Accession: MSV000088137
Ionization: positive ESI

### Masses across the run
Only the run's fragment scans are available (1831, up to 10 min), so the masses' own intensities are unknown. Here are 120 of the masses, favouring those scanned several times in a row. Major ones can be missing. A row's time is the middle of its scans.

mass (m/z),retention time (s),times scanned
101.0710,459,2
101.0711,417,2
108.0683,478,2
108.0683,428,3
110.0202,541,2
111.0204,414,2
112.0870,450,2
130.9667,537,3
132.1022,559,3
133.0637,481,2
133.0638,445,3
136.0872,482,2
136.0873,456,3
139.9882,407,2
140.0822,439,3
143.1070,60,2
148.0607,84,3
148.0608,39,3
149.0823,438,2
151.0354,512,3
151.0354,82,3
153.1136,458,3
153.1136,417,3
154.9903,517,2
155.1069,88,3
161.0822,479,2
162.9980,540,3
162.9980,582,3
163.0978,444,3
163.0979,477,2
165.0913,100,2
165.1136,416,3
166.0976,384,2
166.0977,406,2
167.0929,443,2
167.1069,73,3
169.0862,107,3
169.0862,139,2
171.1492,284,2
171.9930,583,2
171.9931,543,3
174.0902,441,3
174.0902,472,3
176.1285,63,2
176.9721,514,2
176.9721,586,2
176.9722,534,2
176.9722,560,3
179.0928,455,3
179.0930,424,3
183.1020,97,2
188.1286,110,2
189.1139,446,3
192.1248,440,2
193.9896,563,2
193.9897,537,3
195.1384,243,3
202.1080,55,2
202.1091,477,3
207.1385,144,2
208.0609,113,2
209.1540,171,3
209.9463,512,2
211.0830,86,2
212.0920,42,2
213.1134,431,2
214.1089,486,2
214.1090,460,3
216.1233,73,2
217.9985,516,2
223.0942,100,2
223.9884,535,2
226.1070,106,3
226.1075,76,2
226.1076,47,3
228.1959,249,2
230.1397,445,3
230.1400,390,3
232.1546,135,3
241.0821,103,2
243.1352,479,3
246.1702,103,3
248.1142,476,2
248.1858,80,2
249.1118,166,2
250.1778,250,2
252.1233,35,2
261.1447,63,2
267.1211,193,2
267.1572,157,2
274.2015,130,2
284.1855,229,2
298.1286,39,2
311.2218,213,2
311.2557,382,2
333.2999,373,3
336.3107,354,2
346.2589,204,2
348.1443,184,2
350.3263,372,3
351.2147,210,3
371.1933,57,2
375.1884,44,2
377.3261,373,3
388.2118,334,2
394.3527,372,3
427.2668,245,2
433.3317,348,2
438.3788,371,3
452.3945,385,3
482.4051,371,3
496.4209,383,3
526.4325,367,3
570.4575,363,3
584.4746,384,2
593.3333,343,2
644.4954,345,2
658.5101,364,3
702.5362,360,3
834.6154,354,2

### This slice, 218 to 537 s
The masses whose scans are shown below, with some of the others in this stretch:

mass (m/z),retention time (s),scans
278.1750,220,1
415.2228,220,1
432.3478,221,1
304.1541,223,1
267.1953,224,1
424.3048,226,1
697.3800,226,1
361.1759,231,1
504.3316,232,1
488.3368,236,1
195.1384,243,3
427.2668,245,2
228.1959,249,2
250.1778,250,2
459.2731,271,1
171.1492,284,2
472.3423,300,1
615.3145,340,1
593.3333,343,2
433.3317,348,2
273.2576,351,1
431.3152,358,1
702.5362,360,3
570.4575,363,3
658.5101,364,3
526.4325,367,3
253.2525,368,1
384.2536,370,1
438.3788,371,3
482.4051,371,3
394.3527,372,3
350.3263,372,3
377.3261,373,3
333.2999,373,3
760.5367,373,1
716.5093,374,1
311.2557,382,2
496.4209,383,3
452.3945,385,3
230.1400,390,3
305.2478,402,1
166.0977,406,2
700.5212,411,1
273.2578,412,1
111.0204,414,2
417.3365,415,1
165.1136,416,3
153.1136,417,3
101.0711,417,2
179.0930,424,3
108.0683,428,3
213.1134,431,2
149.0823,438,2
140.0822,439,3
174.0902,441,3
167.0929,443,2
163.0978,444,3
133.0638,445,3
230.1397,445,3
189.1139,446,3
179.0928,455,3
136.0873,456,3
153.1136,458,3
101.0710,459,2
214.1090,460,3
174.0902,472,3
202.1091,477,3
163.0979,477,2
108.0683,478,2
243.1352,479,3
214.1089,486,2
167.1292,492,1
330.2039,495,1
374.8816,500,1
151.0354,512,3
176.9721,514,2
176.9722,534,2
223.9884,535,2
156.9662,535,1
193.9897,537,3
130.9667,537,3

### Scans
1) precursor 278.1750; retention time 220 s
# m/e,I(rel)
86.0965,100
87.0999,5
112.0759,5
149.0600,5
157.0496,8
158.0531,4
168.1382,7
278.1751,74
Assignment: The ion is C16H24NO3+. Likely class: Piperidines.
Peaks: 86.0965 C5H12N+; 112.0759 C6H10NO+; 149.0600 C9H9O2+; 168.1382 C10H18NO+; 278.1751 C16H24NO3+ precursor

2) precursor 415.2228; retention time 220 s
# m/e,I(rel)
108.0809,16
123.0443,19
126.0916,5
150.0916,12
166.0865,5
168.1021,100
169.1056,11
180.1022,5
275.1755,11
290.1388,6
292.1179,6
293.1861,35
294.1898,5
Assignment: The ion is C23H31N2O5+.
Peaks: 108.0809 C7H10N+; 123.0443 C7H7O2+; 126.0916 C7H12NO+; 150.0916 C9H12NO+; 166.0865 C9H12NO2+; 168.1021 C9H14NO2+; 180.1022 C10H14NO2+; 275.1755 C16H23N2O2+; 290.1388 C16H20NO4+; 292.1179 C15H18NO5+; 293.1861 C16H25N2O3+

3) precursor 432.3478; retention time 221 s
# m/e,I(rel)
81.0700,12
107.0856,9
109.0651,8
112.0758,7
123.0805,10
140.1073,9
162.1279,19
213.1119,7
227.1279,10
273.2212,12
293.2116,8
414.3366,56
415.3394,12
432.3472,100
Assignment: Ion C27H46NO3+, likely [M+H]+ of C27H45NO3; structure open. Likely class: Steroids and steroid derivatives.
Peaks: 81.0700 C6H9+; 107.0856 C8H11+; 109.0651 C7H9O+; 112.0758 C6H10NO+; 123.0805 C8H11O+; 140.1073 C8H14NO+; 162.1279 C11H16N+; 273.2212 C19H29O+; 293.2116 C18H29O3+; 414.3366 C27H44NO2+ (loss of H2O); 432.3472 C27H46NO3+ precursor

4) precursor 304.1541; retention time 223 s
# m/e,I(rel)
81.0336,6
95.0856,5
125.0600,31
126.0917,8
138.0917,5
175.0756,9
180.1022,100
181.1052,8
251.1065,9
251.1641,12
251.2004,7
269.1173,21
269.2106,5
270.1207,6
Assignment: The ion is C17H22NO4+.
Peaks: 81.0336 C5H5O+; 95.0856 C7H11+; 125.0600 C7H9O2+; 175.0756 C11H11O2+; 180.1022 C10H14NO2+; 251.1065 C17H15O2+ (loss of 2 H2O + NH3); 269.1173 C17H17O3+ (loss of H2O + NH3)

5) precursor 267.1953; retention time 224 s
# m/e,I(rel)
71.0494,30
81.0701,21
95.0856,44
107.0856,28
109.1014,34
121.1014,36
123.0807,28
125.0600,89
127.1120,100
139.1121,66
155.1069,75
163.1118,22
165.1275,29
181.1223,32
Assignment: The ion is C16H27O3+.
Peaks: 71.0494 C4H7O+; 81.0701 C6H9+; 95.0856 C7H11+; 107.0856 C8H11+; 109.1014 C8H13+; 121.1014 C9H13+; 123.0807 C8H11O+; 125.0600 C7H9O2+; 127.1120 C8H15O+; 139.1121 C9H15O+; 155.1069 C9H15O2+; 163.1118 C11H15O+; 165.1275 C11H17O+; 181.1223 C11H17O2+ (loss of C5H10O)

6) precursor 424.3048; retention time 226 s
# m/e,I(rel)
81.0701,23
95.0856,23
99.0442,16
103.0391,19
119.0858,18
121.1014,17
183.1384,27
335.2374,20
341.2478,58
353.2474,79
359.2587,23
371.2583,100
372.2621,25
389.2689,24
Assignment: Ion C24H42NO5+, likely [M+NH4]+ of C24H38O5; structure open. Likely class: Steroids and steroid derivatives.
Peaks: 81.0701 C6H9+; 95.0856 C7H11+; 99.0442 C5H7O2+; 103.0391 C4H7O3+; 119.0858 C9H11+; 121.1014 C9H13+; 183.1384 C11H19O2+; 335.2374 C24H31O+; 341.2478 C23H33O2+; 353.2474 C24H33O2+; 359.2587 C23H35O3+; 371.2583 C24H35O3+ (loss of 2 H2O + NH3); 389.2689 C24H37O4+ (loss of H2O + NH3)

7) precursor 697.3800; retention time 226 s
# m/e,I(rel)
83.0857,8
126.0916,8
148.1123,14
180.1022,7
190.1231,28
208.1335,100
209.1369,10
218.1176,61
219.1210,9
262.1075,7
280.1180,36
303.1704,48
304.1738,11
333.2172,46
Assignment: Low-mass fragments fit 148.1123 C10H14N+, 126.0916 C7H12NO+, 83.0857 C6H11+. No formula scored well. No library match.

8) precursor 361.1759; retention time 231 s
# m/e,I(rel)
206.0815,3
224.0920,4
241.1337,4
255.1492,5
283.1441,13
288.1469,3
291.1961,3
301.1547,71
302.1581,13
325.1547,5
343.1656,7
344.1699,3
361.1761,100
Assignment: Ion C19H25N2O5+, likely [M+H]+ of C19H24N2O5; structure open. Likely class: Tetrapyrroles and derivatives.
Peaks: 206.0815 C11H12NO3+; 224.0920 C11H14NO4+; 241.1337 C15H17N2O+; 255.1492 C16H19N2O+; 283.1441 C17H19N2O2+ (loss of C2H6O3); 301.1547 C17H21N2O3+ (loss of C2H4O2); 325.1547 C19H21N2O3+ (loss of 2 H2O); 343.1656 C19H23N2O4+ (loss of H2O); 361.1761 C19H25N2O5+ precursor

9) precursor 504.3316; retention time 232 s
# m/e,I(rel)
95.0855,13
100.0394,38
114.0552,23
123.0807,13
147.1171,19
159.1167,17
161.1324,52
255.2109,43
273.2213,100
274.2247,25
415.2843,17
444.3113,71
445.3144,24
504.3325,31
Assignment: Ion C29H46NO6+, likely [M+H]+ of C29H45NO6; structure open. Likely class: Steroids and steroid derivatives.
Peaks: 95.0855 C7H11+; 100.0394 C4H6NO2+; 114.0552 C5H8NO2+; 123.0807 C8H11O+; 147.1171 C11H15+; 159.1167 C12H15+; 161.1324 C12H17+; 255.2109 C19H27+; 273.2213 C19H29O+; 415.2843 C26H39O4+ (loss of C3H7NO2); 444.3113 C27H42NO4+ (loss of C2H4O2); 504.3325 C29H46NO6+ precursor

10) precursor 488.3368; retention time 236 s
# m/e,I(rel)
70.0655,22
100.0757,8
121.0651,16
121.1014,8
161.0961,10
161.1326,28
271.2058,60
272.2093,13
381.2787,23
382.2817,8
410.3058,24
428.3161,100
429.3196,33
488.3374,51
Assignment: Ion C29H46NO5+, likely [M+H]+ of C29H45NO5; structure open. Likely class: Steroids and steroid derivatives.
Peaks: 70.0655 C4H8N+; 100.0757 C5H10NO+; 121.0651 C8H9O+; 121.1014 C9H13+; 161.0961 C11H13O+; 161.1326 C12H17+; 271.2058 C19H27O+; 381.2787 C26H37O2+; 410.3058 C27H40NO2+ (loss of C2H6O3); 428.3161 C27H42NO3+ (loss of C2H4O2); 488.3374 C29H46NO5+ precursor

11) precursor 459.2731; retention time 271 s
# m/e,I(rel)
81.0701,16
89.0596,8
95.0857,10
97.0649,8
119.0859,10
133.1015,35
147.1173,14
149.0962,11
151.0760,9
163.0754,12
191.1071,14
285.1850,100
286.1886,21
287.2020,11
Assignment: Low-mass fragments fit 151.0760 C9H11O2+, 149.0962 C10H13O+, 147.1173 C11H15+, 133.1015 C10H13+, 119.0859 C9H11+, 97.0649 C6H9O+, 95.0857 C7H11+, 89.0596 C4H9O2+, 81.0701 C6H9+. Candidate ion formulas, none certain: C27H39O6+ 0.26. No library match.

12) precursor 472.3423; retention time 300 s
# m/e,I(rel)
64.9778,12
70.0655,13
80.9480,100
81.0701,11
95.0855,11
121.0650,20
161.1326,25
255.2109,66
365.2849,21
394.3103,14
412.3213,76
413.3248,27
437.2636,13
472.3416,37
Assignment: The ion is C29H46NO4+.
Peaks: 70.0655 C4H8N+; 81.0701 C6H9+; 95.0855 C7H11+; 121.0650 C8H9O+; 161.1326 C12H17+; 255.2109 C19H27+; 365.2849 C26H37O+; 394.3103 C27H40NO+ (loss of C2H6O3); 412.3213 C27H42NO2+ (loss of C2H4O2); 472.3416 C29H46NO4+ precursor

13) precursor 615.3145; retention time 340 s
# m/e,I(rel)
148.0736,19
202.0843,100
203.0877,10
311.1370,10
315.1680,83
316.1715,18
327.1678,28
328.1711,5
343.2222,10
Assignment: Ion C33H44N4NaO6+, likely [M+Na]+ of C33H44N4O6; structure open. Likely class: Tetrapyrroles and derivatives.
Peaks: 148.0736 C7H11NNaO+; 202.0843 C10H13NNaO2+; 311.1370 C16H20N2NaO3+
Possible structures for C33H44N4O6 [M+Na]+ (probability): C=CC1=C(C)C(Cc2[nH]c(CC3=C(CCC(=O)O)C(C)C(=CC4NC(=O)C(C)C4CC)N3)c(CCC(=O)O)c2C)NC1=O, p=0.14; other, p=0.86

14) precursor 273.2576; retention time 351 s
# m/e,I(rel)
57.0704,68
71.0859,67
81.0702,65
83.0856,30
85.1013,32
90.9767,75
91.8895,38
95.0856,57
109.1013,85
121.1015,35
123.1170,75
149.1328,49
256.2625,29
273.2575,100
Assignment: Best ion formula, uncertain: C20H33+.
Peaks: 57.0704 C4H9+; 71.0859 C5H11+; 81.0702 C6H9+; 83.0856 C6H11+; 85.1013 C6H13+; 95.0856 C7H11+; 109.1013 C8H13+; 121.1015 C9H13+; 123.1170 C9H15+; 149.1328 C11H17+; 273.2575 C20H33+ precursor

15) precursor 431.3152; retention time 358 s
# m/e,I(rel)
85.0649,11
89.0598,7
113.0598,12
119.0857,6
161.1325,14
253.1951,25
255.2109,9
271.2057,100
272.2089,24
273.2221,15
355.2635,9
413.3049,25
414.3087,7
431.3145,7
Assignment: The ion is C27H43O4+. Likely class: Steroids and steroid derivatives.
Peaks: 85.0649 C5H9O+; 113.0598 C6H9O2+; 119.0857 C9H11+; 161.1325 C12H17+; 253.1951 C19H25+; 255.2109 C19H27+; 271.2057 C19H27O+; 273.2221 C19H29O+; 355.2635 C24H35O2+ (loss of C3H8O2); 413.3049 C27H41O3+ (loss of H2O); 431.3145 C27H43O4+ precursor

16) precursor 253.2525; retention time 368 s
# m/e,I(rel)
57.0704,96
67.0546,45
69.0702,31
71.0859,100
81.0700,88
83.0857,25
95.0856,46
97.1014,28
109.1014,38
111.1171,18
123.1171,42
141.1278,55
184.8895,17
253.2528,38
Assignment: The ion is C17H33O+. Likely class: Fatty Acyls.
Peaks: 57.0704 C4H9+; 67.0546 C5H7+; 69.0702 C5H9+; 71.0859 C5H11+; 81.0700 C6H9+; 83.0857 C6H11+; 95.0856 C7H11+; 97.1014 C7H13+; 109.1014 C8H13+; 111.1171 C8H15+; 123.1171 C9H15+; 141.1278 C9H17O+; 253.2528 C17H33O+ precursor

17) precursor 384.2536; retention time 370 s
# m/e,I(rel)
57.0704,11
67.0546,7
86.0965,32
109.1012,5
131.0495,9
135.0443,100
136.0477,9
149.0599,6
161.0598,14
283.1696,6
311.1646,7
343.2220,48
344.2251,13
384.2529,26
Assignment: Tentatively guineensine, CC(C)CNC(=O)C=CC=CCCCCCCC=Cc1ccc2c(c1)OCO2 or a related isomer (C24H33NO3, [M+H]+). Likely class: Benzodioxoles.
Peaks: 57.0704 C4H9+; 67.0546 C5H7+; 86.0965 C5H12N+; 109.1012 C8H13+; 131.0495 C9H7O+; 135.0443 C8H7O2+; 149.0599 C9H9O2+; 161.0598 C10H9O2+; 283.1696 C19H23O2+; 311.1646 C20H23O3+ (loss of C4H11N); 384.2529 C24H34NO3+ precursor

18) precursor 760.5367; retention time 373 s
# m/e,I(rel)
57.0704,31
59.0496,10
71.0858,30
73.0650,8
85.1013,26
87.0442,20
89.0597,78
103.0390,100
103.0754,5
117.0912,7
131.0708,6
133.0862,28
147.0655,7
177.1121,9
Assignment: Low-mass fragments fit 147.0655 C6H11O4+, 133.0862 C6H13O3+, 131.0708 C6H11O3+, 117.0912 C6H13O2+, 103.0754 C5H11O2+, 103.0390 C4H7O3+, 89.0597 C4H9O2+, 87.0442 C4H7O2+, 85.1013 C6H13+, 73.0650 C4H9O+, 71.0858 C5H11+, 59.0496 C3H7O+, 57.0704 C4H9+. Often a marker: 133.0862 (polyethylene glycol unit), 89.0597 (polyethylene glycol unit); isomers are possible. No formula scored well. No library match.

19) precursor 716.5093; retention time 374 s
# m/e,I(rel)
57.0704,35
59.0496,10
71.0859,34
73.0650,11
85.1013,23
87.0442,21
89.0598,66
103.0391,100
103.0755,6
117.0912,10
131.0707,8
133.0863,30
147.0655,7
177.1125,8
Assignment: Low-mass fragments fit 147.0655 C6H11O4+, 133.0863 C6H13O3+, 131.0707 C6H11O3+, 117.0912 C6H13O2+, 103.0755 C5H11O2+, 103.0391 C4H7O3+, 89.0598 C4H9O2+, 87.0442 C4H7O2+, 85.1013 C6H13+, 73.0650 C4H9O+, 71.0859 C5H11+, 59.0496 C3H7O+, 57.0704 C4H9+. Often a marker: 133.0863 (polyethylene glycol unit), 89.0598 (polyethylene glycol unit); isomers are possible. No formula scored well. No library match.

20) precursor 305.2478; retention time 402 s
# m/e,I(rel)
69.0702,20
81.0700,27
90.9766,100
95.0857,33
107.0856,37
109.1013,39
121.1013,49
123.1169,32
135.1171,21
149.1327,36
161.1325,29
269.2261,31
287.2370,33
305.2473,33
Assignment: Ion C20H33O2+, likely [M+H]+ of C20H32O2; structure open.
Peaks: 69.0702 C5H9+; 81.0700 C6H9+; 95.0857 C7H11+; 107.0856 C8H11+; 109.1013 C8H13+; 121.1013 C9H13+; 123.1169 C9H15+; 135.1171 C10H15+; 149.1327 C11H17+; 161.1325 C12H17+; 269.2261 C20H29+ (loss of 2 H2O); 287.2370 C20H31O+ (loss of H2O); 305.2473 C20H33O2+ precursor
Possible structures for C20H32O2 [M+H]+ (probability): CC=C1CCCC2(C)C1CCC2C(C)CC1CC(C)C(=O)O1, p=0.07; CC(=CCC=C(C)C1CC=C(C)CC1)CCCC(C)C(=O)O, p=0.05; other, p=0.88

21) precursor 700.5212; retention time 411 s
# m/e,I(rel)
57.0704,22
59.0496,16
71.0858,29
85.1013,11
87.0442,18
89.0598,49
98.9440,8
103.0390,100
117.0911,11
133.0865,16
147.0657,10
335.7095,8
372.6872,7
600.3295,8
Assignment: Tentatively CCCCCCCCCCCCCCCOCCOCCOCCOCCOCCOCCOCCOCCOCCOCC(=O)O or a related isomer (C35H70O12, [M+NH4]+). Likely class: Carboxylic acids and derivatives.
Peaks: 57.0704 C4H9+; 59.0496 C3H7O+; 71.0858 C5H11+; 85.1013 C6H13+; 87.0442 C4H7O2+; 89.0598 C4H9O2+; 103.0390 C4H7O3+; 117.0911 C6H13O2+; 133.0865 C6H13O3+; 147.0657 C6H11O4+

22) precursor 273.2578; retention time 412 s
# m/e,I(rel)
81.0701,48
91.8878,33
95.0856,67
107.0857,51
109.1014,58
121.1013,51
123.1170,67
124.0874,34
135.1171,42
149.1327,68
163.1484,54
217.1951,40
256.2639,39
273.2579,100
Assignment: The ion is C20H33+.
Peaks: 81.0701 C6H9+; 95.0856 C7H11+; 107.0857 C8H11+; 109.1014 C8H13+; 121.1013 C9H13+; 123.1170 C9H15+; 135.1171 C10H15+; 149.1327 C11H17+; 163.1484 C12H19+; 217.1951 C16H25+ (loss of C4H8); 273.2579 C20H33+ precursor

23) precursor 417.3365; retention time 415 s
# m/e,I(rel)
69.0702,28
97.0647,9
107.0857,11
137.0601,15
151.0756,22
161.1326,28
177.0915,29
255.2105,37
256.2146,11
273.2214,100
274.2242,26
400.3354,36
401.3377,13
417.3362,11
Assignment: Ion C27H45O3+, likely [M+H]+ of C27H44O3; structure open. Likely class: Prenol lipids.
Peaks: 69.0702 C5H9+; 97.0647 C6H9O+; 107.0857 C8H11+; 137.0601 C8H9O2+; 151.0756 C9H11O2+; 161.1326 C12H17+; 177.0915 C11H13O2+; 255.2105 C19H27+; 273.2214 C19H29O+; 400.3354 C27H44O2+•; 417.3362 C27H45O3+ precursor
Possible structures for C27H44O3 [M+H]+ (probability): CC1CCC2(OC1)OC1CC3C4CCC5CCC(O)CC5(C)C4CCC3(C)C1C2C, p=0.08; Tigogenin, CC1CCC2(OC1)OC1CC3C4CCC5CC(O)CCC5(C)C4CCC3(C)C1C2C, p=0.07; other, p=0.85

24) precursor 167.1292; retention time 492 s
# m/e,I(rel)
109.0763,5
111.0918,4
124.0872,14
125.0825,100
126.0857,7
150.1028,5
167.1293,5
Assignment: The ion is C8H15N4+.
Peaks: 109.0763 C6H9N2+ (loss of C2H6N2); 111.0918 C6H11N2+ (loss of C2H4N2); 124.0872 C6H10N3+ (loss of C2H5N); 125.0825 C5H9N4+ (loss of C3H6); 150.1028 C8H12N3+ (loss of NH3); 167.1293 C8H15N4+ precursor

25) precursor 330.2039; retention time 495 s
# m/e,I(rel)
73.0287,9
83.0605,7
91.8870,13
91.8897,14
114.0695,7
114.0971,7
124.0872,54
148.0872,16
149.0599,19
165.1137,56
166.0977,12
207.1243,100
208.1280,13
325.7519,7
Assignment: Low-mass fragments fit 166.0977 C8H12N3O+, 165.1137 C8H13N4+, 124.0872 C6H10N3+, 83.0605 C4H7N2+, 73.0287 C3H5O2+. No formula scored well. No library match.

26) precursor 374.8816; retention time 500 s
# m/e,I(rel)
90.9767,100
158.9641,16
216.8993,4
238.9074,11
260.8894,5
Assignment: Likely inorganic or metal-containing ion.

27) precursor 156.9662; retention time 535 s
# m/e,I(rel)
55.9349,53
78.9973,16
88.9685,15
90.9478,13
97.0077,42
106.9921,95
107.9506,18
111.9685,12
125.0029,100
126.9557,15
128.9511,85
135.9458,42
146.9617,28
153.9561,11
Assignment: Likely inorganic or metal-containing ion.

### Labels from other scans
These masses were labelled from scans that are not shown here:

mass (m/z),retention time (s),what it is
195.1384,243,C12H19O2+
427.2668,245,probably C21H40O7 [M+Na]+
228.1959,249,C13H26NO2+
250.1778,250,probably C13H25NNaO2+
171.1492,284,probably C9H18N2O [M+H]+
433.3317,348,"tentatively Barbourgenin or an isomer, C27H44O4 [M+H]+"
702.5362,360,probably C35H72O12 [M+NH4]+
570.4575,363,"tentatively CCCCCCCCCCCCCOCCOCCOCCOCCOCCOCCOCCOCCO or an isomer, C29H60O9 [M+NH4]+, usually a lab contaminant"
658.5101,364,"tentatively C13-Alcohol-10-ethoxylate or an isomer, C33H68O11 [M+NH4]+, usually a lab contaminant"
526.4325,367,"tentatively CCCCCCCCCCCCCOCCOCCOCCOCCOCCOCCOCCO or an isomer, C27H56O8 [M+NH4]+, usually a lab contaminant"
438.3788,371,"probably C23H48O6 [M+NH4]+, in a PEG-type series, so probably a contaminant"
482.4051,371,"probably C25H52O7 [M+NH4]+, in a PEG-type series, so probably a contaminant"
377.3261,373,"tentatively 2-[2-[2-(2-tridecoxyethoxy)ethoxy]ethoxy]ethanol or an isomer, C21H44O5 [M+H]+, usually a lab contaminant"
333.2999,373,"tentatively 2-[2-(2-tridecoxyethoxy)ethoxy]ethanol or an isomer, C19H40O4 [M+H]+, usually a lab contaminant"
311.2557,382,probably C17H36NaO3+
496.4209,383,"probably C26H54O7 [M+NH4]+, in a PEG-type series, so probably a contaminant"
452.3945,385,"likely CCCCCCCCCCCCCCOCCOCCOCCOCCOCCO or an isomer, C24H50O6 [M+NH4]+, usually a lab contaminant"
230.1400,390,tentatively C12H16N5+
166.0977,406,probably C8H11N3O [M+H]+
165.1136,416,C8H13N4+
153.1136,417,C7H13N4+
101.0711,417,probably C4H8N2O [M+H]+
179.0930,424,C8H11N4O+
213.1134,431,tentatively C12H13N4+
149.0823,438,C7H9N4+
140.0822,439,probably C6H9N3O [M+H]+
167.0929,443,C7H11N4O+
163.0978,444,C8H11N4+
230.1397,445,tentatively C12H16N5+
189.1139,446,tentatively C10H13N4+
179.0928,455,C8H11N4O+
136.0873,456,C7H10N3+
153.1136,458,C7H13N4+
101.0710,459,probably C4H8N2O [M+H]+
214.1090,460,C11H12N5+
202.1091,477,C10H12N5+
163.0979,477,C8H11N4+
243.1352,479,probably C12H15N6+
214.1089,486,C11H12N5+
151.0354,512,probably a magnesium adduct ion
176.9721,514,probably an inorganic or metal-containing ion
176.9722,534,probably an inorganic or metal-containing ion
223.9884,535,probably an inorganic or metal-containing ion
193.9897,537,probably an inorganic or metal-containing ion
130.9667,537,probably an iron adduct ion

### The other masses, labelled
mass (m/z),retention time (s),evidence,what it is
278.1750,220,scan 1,C16H24NO3+
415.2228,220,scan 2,C23H31N2O5+
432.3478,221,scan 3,probably C27H45NO3 [M+H]+
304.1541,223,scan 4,C17H22NO4+
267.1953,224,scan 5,C16H27O3+
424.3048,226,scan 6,probably C24H38O5 [M+NH4]+
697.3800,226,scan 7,no label
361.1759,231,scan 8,probably C19H24N2O5 [M+H]+
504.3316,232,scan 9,probably C29H45NO6 [M+H]+
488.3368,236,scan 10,probably C29H45NO5 [M+H]+
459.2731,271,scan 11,no label
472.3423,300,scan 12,C29H46NO4+
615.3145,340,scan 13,probably C33H44N4O6 [M+Na]+
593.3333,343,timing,probably [M+H]+ of the molecule that gives 615.3145 (C33H44N4O6)
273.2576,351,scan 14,tentatively C20H33+
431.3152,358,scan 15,C27H43O4+
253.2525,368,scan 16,C17H33O+
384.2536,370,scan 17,"tentatively guineensine or an isomer, C24H33NO3 [M+H]+"
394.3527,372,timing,"probably [M+NH4]+ of the molecule that gives 377.3261 (C21H44O5), usually a lab contaminant"
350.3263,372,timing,"probably [M+NH4]+ of the molecule that gives 333.2999 (tentatively 2-[2-(2-tridecoxyethoxy)ethoxy]ethanol or an isomer), usually a lab contaminant"
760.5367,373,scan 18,no label
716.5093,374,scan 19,no label
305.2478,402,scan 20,probably C20H32O2 [M+H]+
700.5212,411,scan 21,"tentatively CCCCCCCCCCCCCCCOCCOCCOCCOCCOCCOCCOCCOCCOCCOCC(=O)O or an isomer, C35H70O12 [M+NH4]+, usually a lab contaminant"
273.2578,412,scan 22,C20H33+
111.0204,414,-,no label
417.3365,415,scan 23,probably C27H44O3 [M+H]+
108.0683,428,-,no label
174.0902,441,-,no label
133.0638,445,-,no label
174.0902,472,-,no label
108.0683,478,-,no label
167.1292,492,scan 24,C8H15N4+
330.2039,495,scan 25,no label
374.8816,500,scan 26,probably an inorganic or metal-containing ion
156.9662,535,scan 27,probably an inorganic or metal-containing ion

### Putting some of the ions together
- At 340 s, 2 masses probably come from one molecule, C33H44N4O6: 615.3145 [M+Na]+ and 593.3333 [M+H]+.
- At 373 s, 2 masses probably come from one molecule, tentatively 2-[2-[2-(2-tridecoxyethoxy)ethoxy]ethoxy]ethanol or an isomer (C21H44O5), usually a lab contaminant: 377.3261 [M+H]+ and 394.3527 [M+NH4]+.
- At 373 s, 2 masses probably come from one molecule, tentatively 2-[2-(2-tridecoxyethoxy)ethoxy]ethanol or an isomer (C19H40O4), usually a lab contaminant: 333.2999 [M+H]+ and 350.3263 [M+NH4]+.